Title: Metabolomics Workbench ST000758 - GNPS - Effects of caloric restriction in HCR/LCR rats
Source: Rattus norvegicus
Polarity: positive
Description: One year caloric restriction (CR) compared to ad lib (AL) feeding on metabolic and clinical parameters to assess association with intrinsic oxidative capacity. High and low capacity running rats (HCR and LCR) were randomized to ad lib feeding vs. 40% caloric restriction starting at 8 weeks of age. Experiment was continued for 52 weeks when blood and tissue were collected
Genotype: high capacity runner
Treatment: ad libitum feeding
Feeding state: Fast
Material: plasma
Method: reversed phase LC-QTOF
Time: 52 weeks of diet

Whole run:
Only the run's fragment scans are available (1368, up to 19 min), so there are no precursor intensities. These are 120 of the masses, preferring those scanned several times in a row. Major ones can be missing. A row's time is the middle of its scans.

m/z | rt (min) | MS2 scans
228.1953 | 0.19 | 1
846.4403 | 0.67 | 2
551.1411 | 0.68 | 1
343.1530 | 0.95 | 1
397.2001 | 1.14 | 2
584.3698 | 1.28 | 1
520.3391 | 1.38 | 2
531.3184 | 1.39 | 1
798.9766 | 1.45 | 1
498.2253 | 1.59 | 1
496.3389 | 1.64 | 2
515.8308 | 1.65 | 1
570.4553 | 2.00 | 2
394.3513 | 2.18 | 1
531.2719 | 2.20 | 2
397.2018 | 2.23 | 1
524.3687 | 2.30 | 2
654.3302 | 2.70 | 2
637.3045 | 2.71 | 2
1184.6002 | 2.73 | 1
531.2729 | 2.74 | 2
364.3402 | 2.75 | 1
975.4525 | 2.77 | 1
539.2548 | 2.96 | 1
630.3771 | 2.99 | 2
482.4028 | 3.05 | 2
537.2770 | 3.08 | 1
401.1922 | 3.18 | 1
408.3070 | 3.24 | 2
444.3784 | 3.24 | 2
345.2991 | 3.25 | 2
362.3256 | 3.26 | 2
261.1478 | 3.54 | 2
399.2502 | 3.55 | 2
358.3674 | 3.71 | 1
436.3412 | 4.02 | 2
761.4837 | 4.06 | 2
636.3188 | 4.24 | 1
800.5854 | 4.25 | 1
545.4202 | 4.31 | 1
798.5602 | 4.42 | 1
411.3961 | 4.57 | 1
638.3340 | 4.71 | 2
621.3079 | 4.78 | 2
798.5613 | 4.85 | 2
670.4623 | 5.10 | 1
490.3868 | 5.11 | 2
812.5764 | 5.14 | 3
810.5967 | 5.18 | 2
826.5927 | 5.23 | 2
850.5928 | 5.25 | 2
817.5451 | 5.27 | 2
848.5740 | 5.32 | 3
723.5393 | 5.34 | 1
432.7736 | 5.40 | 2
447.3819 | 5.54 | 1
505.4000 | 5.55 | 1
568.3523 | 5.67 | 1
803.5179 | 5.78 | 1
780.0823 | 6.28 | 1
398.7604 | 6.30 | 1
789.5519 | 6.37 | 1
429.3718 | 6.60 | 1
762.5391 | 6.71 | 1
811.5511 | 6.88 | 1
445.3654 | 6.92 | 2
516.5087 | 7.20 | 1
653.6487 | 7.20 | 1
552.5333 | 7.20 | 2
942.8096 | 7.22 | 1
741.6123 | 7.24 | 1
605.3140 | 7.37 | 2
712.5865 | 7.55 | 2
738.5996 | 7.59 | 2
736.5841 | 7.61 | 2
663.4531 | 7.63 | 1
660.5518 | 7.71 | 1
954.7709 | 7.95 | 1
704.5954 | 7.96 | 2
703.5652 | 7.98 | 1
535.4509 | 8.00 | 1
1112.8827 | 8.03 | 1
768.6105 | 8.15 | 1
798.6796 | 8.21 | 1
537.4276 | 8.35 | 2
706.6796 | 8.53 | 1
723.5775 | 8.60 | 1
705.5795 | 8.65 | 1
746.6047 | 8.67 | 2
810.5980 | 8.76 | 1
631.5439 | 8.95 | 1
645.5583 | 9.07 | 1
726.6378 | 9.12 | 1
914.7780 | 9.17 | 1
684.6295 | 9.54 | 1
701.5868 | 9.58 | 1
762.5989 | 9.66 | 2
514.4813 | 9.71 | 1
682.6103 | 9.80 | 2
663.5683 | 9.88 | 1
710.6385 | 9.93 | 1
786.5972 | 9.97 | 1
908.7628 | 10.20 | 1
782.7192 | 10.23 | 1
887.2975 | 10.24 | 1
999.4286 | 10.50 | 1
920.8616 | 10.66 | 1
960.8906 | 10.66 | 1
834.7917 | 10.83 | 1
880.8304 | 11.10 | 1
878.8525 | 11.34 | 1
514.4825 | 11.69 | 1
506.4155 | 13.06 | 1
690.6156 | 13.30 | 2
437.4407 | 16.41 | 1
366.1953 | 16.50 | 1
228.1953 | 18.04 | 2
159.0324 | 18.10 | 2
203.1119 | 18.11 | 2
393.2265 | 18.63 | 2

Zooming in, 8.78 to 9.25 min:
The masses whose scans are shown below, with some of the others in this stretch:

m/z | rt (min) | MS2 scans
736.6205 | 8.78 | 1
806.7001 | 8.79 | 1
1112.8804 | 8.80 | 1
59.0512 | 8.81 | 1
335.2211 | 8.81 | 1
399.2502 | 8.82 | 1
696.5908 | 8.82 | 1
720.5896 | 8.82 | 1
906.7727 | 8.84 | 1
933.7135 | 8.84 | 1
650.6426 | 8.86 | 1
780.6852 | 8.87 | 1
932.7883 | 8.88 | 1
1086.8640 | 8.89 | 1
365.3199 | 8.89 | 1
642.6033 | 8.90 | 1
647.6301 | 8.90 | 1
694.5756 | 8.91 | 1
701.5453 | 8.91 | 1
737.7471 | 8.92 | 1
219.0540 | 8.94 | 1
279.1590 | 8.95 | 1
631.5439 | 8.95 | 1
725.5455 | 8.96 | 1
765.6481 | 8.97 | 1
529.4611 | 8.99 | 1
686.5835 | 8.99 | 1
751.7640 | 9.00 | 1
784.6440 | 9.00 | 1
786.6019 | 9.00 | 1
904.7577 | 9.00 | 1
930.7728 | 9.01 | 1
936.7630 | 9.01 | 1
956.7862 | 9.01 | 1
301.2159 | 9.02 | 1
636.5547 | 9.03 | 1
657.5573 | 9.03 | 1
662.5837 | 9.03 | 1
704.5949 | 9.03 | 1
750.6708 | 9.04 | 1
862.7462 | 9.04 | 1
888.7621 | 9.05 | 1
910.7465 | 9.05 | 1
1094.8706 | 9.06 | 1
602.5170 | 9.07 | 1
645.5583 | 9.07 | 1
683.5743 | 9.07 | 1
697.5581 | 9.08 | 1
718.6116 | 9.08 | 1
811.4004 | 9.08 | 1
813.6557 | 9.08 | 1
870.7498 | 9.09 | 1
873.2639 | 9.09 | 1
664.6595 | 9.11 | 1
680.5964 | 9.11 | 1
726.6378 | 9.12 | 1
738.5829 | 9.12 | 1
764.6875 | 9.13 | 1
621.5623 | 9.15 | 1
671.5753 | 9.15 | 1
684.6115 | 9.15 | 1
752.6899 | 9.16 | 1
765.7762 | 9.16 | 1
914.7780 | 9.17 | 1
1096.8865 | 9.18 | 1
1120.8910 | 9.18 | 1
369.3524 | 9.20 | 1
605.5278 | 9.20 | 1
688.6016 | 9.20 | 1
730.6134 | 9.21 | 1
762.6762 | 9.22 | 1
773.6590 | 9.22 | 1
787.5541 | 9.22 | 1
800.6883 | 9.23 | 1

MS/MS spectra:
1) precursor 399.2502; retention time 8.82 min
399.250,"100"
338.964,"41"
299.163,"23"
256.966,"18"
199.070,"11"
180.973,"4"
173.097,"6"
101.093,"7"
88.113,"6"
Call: Tentative composition C18H40O7P+.

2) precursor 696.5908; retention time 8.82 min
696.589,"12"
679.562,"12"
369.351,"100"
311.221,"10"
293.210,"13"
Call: Ion C45H78NO4+, likely [M+NH4]+ of C45H74O4; structure open. Estimated probability 0.99.
Assigned peaks: 293.210 C18H29O3+; 311.221 C18H31O4+; 369.351 C27H45+; 696.589 C45H78NO4+ precursor

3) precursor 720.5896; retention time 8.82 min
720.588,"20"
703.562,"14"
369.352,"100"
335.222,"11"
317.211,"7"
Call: [M+NH4]+ of C47H74O4; best candidate, uncertain: CCCCCC(O)C=CC1C(=O)C=CC1CC=CCCCC(=O)OC1CCC2(C)C(=CCC3C2CCC2(C)C(C(C)CCCC(C)C)CCC32)C1. Estimated probability 0.62. Likely class: Steroids and steroid derivatives.
Assigned peaks: 317.211 C20H29O3+; 335.222 C20H31O4+; 369.352 C27H45+; 720.588 C47H78NO4+ precursor
Ranked candidates for C47H74O4 [M+NH4]+: CCCCCC(O)C=CC1C(=O)C=CC1CC=CCCCC(=O)OC1CCC2(C)C(=CCC3C2CCC2(C)C(C(C)CCCC(C)C)CCC32)C1: 0.62; something else: 0.38

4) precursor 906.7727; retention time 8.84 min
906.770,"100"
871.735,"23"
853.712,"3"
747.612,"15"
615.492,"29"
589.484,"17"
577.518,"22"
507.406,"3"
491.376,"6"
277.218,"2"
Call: Formula C55H100O8 ([M+NH4]+), rings plus double bonds: 6. No structure assigned.
Assigned peaks: 277.218 C18H29O2+; 491.376 C30H51O5+; 507.406 C31H55O5+; 577.518 C37H69O4+; 589.484 C37H65O5+; 747.612 C46H83O7+; 871.735 C55H99O7+ (H2O + NH3 lost); 906.770 C55H104NO8+ precursor

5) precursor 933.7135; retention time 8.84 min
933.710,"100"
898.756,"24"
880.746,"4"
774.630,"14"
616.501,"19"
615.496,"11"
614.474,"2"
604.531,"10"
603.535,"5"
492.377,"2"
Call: Comes out with scan 4, and the two masses fit one molecule, C55H100O8, as [M+NH4]+ there and [M+2Na-H]+ here. Without that clue: Tentative composition C57H98NaO8+. This ion alone may not settle the call. Estimated probability 0.78.

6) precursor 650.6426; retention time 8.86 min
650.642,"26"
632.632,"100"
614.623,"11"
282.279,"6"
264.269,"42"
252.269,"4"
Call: Fragments are those of a ceramide. Mass fits Cer 18:1;O2/24:0, C42H83NO3, as [M+H]+.
Assigned peaks: 264.269 C18H34N+; 282.279 C18H36NO+; 614.623 C42H80NO+ (2 H2O lost); 632.632 C42H82NO2+ (H2O lost); 650.642 C42H84NO3+ precursor

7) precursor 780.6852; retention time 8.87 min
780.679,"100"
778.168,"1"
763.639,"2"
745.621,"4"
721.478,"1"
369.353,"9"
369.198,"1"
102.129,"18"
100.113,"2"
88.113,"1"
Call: Low-mass fragments fit 102.129 C6H16N+, 100.113 C6H14N+, 88.113 C5H14N+.

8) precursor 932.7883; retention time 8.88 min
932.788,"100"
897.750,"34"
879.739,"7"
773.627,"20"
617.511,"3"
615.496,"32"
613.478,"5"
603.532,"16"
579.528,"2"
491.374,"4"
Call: The ion is C57H106NO8+. Estimated probability 1.00.
Assigned peaks: 491.374 C30H51O5+; 603.532 C39H71O4+; 615.496 C39H67O5+; 617.511 C39H69O5+; 773.627 C48H85O7+; 897.750 C57H101O7+ (H2O + NH3 lost); 932.788 C57H106NO8+ precursor

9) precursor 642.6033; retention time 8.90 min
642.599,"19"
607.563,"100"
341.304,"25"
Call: The fragments point to diacylglycerol: DG 18:0_18:0, C39H76O5, [M+NH4]+.
Assigned peaks: 341.304 C21H41O3+; 642.599 C39H80NO5+ precursor

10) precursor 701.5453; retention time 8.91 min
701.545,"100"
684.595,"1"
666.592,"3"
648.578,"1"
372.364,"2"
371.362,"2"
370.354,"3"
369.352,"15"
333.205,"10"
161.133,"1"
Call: Low-mass fragments fit 161.133 C12H17+. Candidate ion formulas, none certain: C42H73N2O6+, score 0.14.

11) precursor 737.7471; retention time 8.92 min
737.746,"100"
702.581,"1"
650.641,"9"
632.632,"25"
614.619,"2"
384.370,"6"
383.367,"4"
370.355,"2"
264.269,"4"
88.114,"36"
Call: Low-mass fragments fit 88.114 C5H14N+. Candidate ion formulas, none certain: C47H97N2O3+, score 0.27.

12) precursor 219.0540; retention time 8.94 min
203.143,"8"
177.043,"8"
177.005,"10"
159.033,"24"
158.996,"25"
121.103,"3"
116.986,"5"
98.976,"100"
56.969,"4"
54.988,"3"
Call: Likely metal adduct ion. Estimated probability 0.60.

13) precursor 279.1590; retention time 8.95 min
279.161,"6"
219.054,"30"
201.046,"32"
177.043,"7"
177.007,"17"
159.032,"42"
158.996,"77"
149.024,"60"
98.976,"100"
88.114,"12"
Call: Reads as calcium adduct ion (CaC10H27N2O4+). Estimated probability 0.73.

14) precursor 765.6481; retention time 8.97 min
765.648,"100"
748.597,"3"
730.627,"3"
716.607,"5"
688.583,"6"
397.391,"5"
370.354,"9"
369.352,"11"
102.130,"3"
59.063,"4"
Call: Tentative composition C49H85N2O4+. This ion alone may not settle the call. Estimated probability 0.54.
Assigned peaks: 369.352 C27H45+; 688.583 C47H76O3+•; 765.648 C49H85N2O4+ precursor

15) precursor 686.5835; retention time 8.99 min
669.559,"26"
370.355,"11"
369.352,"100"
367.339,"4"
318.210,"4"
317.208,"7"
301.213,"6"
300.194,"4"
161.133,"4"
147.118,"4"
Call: Fragments are those of a cholesteryl ester. Mass fits CE 20:6, C47H72O2, as [M+NH4]+.
Assigned peaks: 147.118 C11H15+; 161.133 C12H17+; 367.339 C27H43+; 369.352 C27H45+; 669.559 C47H73O2+ (NH3 lost)

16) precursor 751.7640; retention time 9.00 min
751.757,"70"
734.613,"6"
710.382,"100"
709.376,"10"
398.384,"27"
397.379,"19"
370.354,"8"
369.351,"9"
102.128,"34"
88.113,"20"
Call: Low-mass fragments fit 102.128 C6H16N+, 88.113 C5H14N+.

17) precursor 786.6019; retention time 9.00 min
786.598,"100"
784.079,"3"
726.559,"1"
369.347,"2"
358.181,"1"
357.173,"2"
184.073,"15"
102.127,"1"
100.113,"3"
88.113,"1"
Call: Lipid: PC 36:2 (C44H84NO8P, [M+H]+). Sum composition; the individual chains are not resolved.
Assigned peaks: 88.113 C5H14N+; 100.113 C6H14N+; 102.127 C6H16N+; 184.073 C5H15NO4P+; 786.598 C44H85NO8P+ precursor

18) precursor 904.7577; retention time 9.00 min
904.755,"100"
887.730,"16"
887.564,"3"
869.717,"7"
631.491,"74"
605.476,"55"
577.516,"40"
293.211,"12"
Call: [M+NH4]+ of C55H98O8. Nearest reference: TG 52:4;O2; the fit is partial.
Assigned peaks: 293.211 C18H29O3+; 577.516 C37H69O4+; 605.476 C37H65O6+; 631.491 C39H67O6+; 887.730 C55H99O8+ (NH3 lost); 904.755 C55H102NO8+ precursor

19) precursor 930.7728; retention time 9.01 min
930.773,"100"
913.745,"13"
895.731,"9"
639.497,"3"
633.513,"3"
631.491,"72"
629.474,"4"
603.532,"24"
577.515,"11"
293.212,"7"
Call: Tentative composition C57H104NO8+.
Assigned peaks: 293.212 C18H29O3+; 603.532 C39H71O4+; 631.491 C39H67O6+; 633.513 C39H69O6+; 913.745 C57H101O8+ (NH3 lost); 930.773 C57H104NO8+ precursor

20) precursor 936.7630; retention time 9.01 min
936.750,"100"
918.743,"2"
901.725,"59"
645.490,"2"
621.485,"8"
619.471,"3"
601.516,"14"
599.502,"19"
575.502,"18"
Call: Tentative composition C59H102NO7+.
Assigned peaks: 575.502 C37H67O4+; 599.502 C39H67O4+; 619.471 C41H63O4+; 621.485 C41H65O4+; 901.725 C59H97O6+ (H2O + NH3 lost)

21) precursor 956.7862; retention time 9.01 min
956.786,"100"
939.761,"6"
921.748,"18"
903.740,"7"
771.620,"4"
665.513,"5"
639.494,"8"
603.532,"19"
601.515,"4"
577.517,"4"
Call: Tentative composition C59H106NO8+.
Assigned peaks: 577.517 C37H69O4+; 603.532 C39H71O4+; 771.620 C48H83O7+; 903.740 C59H99O6+ (2 H2O + NH3 lost); 939.761 C59H103O8+ (NH3 lost); 956.786 C59H106NO8+ precursor

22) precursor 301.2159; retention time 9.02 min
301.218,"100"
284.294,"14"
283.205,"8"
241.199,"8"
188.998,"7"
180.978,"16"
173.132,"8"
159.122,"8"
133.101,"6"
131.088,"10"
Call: The ion is C20H29O2+.

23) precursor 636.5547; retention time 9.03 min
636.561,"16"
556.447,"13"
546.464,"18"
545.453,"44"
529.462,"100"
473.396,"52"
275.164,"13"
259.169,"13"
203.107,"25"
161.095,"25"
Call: Tentative composition C39H74NO5+. Much of the strong signal is not assigned to this ion.

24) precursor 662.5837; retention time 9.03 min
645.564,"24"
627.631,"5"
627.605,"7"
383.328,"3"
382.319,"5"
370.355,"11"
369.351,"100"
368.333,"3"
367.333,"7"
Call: Lipid: CE 18:4 (C45H72O2, [M+NH4]+).
Assigned peaks: 369.351 C27H45+; 645.564 C45H73O2+ (NH3 lost)

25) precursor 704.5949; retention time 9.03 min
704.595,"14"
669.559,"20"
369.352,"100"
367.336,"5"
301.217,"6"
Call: [M+NH4]+ of CE 20:5;O, C47H74O3. Estimated probability 0.94.
Assigned peaks: 301.217 C20H29O2+; 367.336 C27H43+; 369.352 C27H45+; 669.559 C47H73O2+ (H2O + NH3 lost); 704.595 C47H78NO3+ precursor

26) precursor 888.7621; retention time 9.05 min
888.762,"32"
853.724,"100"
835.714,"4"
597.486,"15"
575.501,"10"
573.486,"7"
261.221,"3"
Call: Ion C55H102NO7+, likely [M+NH4]+ of C55H98O7; structure open. Estimated probability 0.99. Likely class: Glycerolipids.
Assigned peaks: 573.486 C37H65O4+; 575.501 C37H67O4+; 853.724 C55H97O6+ (H2O + NH3 lost); 888.762 C55H102NO7+ precursor

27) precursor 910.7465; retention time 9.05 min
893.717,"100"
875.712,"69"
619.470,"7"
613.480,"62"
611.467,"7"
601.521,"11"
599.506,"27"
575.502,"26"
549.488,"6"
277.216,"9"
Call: The ion is C55H101NNaO7+. This ion alone may not settle the call. Estimated probability 0.97.
Assigned peaks: 611.467 C37H64NaO5+; 893.717 C55H98NaO7+ (NH3 lost)

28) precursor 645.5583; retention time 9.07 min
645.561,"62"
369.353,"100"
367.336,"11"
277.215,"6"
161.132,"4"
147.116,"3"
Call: Comes out with scan 24, and together they fit one molecule, C45H72O2, as [M+NH4]+ there and [M+H]+ here. Tentatively the lipid CE 18:4 (C45H72O2, [M+H]+). Estimated probability 0.60.
Assigned peaks: 277.215 C18H29O2+; 367.336 C27H43+; 369.353 C27H45+; 645.561 C45H73O2+ precursor

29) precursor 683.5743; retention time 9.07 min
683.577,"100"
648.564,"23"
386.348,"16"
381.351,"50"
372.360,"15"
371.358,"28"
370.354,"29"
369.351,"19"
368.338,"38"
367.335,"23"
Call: [M+H]+ of C48H74O2; a weak lead is CCC=CCC=CCC=CCC=CCC=CCCCC(=O)OC1CCC2(C)C(=CCC3C2CCC2(C)C(C(C)C=CC(C)C(C)C)CCC32)C1 or something close to it.

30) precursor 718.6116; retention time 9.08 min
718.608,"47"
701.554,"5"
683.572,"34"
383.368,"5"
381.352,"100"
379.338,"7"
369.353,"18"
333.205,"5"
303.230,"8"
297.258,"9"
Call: Ion C48H80NO3+, likely [M+NH4]+ of C48H76O3; structure open. Estimated probability 0.90.
Assigned peaks: 297.258 C22H33+; 369.353 C27H45+; 379.338 C28H43+; 381.352 C28H45+; 383.368 C28H47+; 718.608 C48H80NO3+ precursor

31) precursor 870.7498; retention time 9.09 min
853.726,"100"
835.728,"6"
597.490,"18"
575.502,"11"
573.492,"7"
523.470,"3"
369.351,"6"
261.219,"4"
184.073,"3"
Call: Ion C55H100NO6+, likely [M+NH4]+ of C55H96O6; structure open. Estimated probability 0.95.
Assigned peaks: 369.351 C27H45+; 573.492 C37H65O4+; 575.502 C37H67O4+; 597.490 C39H65O4+; 853.726 C55H97O6+ (NH3 lost)

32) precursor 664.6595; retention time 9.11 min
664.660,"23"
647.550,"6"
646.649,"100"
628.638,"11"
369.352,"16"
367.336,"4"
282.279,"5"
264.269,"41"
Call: [M+H]+ of Cer 18:1;O2/25:0, C43H85NO3 (rule-based lipid annotation).
Assigned peaks: 264.269 C18H34N+; 282.279 C18H36NO+; 628.638 C43H82NO+ (2 H2O lost); 646.649 C43H84NO2+ (H2O lost); 664.660 C43H86NO3+ precursor

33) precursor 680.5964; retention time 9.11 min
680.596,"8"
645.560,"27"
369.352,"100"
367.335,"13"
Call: Ion C45H78NO3+, likely [M+NH4]+ of C45H74O3; structure open. Estimated probability 0.99.
Assigned peaks: 367.335 C27H43+; 369.352 C27H45+; 645.560 C45H73O2+ (H2O + NH3 lost); 680.596 C45H78NO3+ precursor

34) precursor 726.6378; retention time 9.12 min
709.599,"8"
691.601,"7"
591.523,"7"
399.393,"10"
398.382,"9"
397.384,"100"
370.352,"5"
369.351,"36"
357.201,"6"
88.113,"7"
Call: Tentative composition C47H84NO4+. Estimated probability 0.55.
Assigned peaks: 369.351 C27H45+; 397.384 C29H49+; 398.382 C28H48N+; 691.601 C47H79O3+ (H2O + NH3 lost)
Ranked candidates for C47H80O4 [M+NH4]+: CCCCCC=CC=CC(CCCCCCCC(=O)OC1CCC2(C)C(=CCC3C2CCC2(C)C(C(C)CCC(CC)C(C)C)CCC32)C1)OO (in silico): 0.11; something else: 0.89

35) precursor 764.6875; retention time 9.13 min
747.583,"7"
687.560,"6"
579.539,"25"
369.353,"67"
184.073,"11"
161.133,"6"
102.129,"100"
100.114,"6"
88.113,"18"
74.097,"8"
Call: The ion is C51H90NO3+. Estimated probability 0.91.
Assigned peaks: 161.133 C12H17+; 369.353 C27H45+; 579.539 C40H69NO+•

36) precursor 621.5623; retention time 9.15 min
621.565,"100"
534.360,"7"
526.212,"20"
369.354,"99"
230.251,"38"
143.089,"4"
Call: Tentatively the lipid CE 16:2 (C43H72O2, [M+H]+). This scan alone may not settle the call. Estimated probability 0.68.
Assigned peaks: 369.354 C27H45+; 621.565 C43H73O2+ precursor

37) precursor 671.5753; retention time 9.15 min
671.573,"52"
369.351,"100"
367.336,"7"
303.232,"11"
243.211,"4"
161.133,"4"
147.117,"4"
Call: Tentatively the lipid CE 20:5 (C47H74O2, [M+H]+). Estimated probability 0.67.
Assigned peaks: 161.133 C12H17+; 303.232 C20H31O2+; 367.336 C27H43+; 369.351 C27H45+; 671.573 C47H75O2+ precursor

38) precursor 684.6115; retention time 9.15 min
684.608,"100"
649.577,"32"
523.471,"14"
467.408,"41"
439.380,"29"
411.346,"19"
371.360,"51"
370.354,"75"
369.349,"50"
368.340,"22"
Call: Level 3: TG 38:0 | C41H78O6 | [M+NH4]+. Sum composition; the individual chains are not resolved.
Assigned peaks: 411.346 C25H47O4+; 439.380 C27H51O4+; 467.408 C29H55O4+; 523.471 C33H63O4+; 649.577 C41H77O5+ (H2O + NH3 lost); 684.608 C41H82NO6+ precursor

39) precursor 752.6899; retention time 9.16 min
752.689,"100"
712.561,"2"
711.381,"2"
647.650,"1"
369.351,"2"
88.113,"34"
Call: Low-mass fragments fit 88.113 C5H14N+. Candidate ion formulas, none certain: C50H90NO3+, score 0.70.

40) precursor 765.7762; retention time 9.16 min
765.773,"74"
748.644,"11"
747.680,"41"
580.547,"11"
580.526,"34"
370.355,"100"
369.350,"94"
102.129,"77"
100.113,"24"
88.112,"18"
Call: Low-mass fragments fit 102.129 C6H16N+, 100.113 C6H14N+, 88.112 C5H14N+.

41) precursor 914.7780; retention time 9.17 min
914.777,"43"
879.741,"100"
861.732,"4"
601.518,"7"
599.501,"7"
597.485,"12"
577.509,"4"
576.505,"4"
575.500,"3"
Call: Tentative composition C57H104NO7+.
Assigned peaks: 597.485 C39H65O4+; 599.501 C39H67O4+; 601.518 C39H69O4+; 879.741 C57H99O6+ (H2O + NH3 lost); 914.777 C57H104NO7+ precursor

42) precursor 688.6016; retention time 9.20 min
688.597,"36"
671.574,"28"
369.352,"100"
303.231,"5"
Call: Appears at about the same time as scan 37, and together they fit one molecule, C47H74O2, as [M+H]+ there and [M+NH4]+ here. Fragments are those of a cholesteryl ester. Mass fits CE 20:5, C47H74O2, as [M+NH4]+.
Assigned peaks: 303.231 C20H31O2+; 369.352 C27H45+; 671.574 C47H75O2+ (NH3 lost); 688.597 C47H78NO2+ precursor

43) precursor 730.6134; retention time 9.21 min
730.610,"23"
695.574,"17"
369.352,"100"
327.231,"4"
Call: Probably CE 22:6;O, C49H76O3, as [M+NH4]+. Estimated probability 0.85.
Assigned peaks: 369.352 C27H45+; 695.574 C49H75O2+ (H2O + NH3 lost); 730.610 C49H80NO3+ precursor

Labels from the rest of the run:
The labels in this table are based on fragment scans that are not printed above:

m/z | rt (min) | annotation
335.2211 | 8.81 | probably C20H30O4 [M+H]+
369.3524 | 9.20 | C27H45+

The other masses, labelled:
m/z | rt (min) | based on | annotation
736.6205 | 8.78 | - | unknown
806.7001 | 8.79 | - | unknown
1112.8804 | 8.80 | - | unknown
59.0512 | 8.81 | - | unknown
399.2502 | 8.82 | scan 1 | tentatively C18H40O7P+
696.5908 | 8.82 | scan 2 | probably C45H74O4 [M+NH4]+
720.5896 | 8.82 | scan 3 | tentatively CCCCCC(O)C=CC1C(=O)C=CC1CC=CCCCC(=O)OC1CCC2(C)C(=CCC3C2CCC2(C)C(C(C)CCCC(C)C)CCC32)C1, C47H74O4 [M+NH4]+
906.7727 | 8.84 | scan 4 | probably C55H100O8 [M+NH4]+
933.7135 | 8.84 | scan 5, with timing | tentatively C57H98NaO8+, though it may just be [M+2Na-H]+ of the molecule that gives 906.7727 (C55H100O8)
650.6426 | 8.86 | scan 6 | Cer 18:1;O2/24:0, C42H83NO3 [M+H]+
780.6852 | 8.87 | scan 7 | unknown
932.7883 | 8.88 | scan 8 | C57H106NO8+
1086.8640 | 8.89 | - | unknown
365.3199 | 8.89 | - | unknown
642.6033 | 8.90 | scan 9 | DG 18:0_18:0, C39H76O5 [M+NH4]+
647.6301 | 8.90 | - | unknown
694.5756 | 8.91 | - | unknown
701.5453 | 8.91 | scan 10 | unknown
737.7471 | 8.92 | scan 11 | unknown
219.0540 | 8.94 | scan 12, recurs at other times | probably a metal adduct ion (perhaps background, or a peak's tail)
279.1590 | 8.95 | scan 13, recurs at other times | probably a calcium adduct ion (perhaps background, or a peak's tail)
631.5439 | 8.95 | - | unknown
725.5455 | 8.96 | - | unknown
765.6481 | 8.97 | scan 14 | tentatively C49H85N2O4+
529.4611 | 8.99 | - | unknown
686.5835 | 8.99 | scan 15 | CE 20:6, C47H72O2 [M+NH4]+
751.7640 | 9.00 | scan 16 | unknown
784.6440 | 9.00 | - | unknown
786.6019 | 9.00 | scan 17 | PC 36:2, C44H84NO8P [M+H]+
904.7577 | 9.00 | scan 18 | tentatively TG 52:4;O2 or an isomer, C55H98O8 [M+NH4]+
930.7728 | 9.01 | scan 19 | tentatively C57H104NO8+
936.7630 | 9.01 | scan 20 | tentatively C59H102NO7+
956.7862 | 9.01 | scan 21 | tentatively C59H106NO8+
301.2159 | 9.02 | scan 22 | probably C20H29O2+
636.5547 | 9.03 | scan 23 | tentatively C39H74NO5+ (the spectrum may be mixed)
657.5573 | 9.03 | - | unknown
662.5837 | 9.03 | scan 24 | CE 18:4, C45H72O2 [M+NH4]+
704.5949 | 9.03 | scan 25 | CE 20:5;O, C47H74O3 [M+NH4]+
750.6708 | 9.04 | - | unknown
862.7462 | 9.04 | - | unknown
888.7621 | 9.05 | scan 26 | probably C55H98O7 [M+NH4]+
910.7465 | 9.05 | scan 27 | probably C55H101NNaO7+
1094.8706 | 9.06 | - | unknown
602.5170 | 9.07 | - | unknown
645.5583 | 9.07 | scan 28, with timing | probably [M+H]+ of the molecule that gives 662.5837 (CE 18:4)
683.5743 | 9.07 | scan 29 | tentatively CCC=CCC=CCC=CCC=CCC=CCCCC(=O)OC1CCC2(C)C(=CCC3C2CCC2(C)C(C(C)C=CC(C)C(C)C)CCC32)C1 or an isomer, C48H74O2 [M+H]+
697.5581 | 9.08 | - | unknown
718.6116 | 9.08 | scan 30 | probably C48H76O3 [M+NH4]+
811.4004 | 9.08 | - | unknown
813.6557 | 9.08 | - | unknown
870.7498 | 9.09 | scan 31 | probably C55H96O6 [M+NH4]+
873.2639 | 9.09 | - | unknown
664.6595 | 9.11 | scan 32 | Cer 18:1;O2/25:0, C43H85NO3 [M+H]+
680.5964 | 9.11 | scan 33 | probably C45H74O3 [M+NH4]+
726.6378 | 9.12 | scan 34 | tentatively C47H84NO4+
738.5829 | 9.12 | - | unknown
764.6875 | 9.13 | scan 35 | C51H90NO3+
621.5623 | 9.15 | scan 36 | tentatively CE 16:2, C43H72O2 [M+H]+
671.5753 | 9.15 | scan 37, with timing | probably [M+H]+ of the molecule that gives 688.6016 (CE 20:5)
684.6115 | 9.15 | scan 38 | TG 38:0, C41H78O6 [M+NH4]+
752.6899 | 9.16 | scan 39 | unknown
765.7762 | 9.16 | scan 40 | unknown
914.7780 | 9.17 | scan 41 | tentatively C57H104NO7+
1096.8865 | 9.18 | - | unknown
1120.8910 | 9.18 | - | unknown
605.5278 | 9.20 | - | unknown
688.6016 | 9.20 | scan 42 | CE 20:5, C47H74O2 [M+NH4]+
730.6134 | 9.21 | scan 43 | likely CE 22:6;O, C49H76O3 [M+NH4]+
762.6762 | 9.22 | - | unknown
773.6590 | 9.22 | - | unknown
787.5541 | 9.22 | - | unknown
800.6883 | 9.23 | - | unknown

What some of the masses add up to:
- At 9.03 min, 2 masses probably come from one molecule, CE 18:4 (C45H72O2): 662.5837 [M+NH4]+ and 645.5583 [M+H]+.
- At 9.20 min, 2 masses probably come from one molecule, CE 20:5 (C47H74O2): 688.6016 [M+NH4]+ and 671.5753 [M+H]+.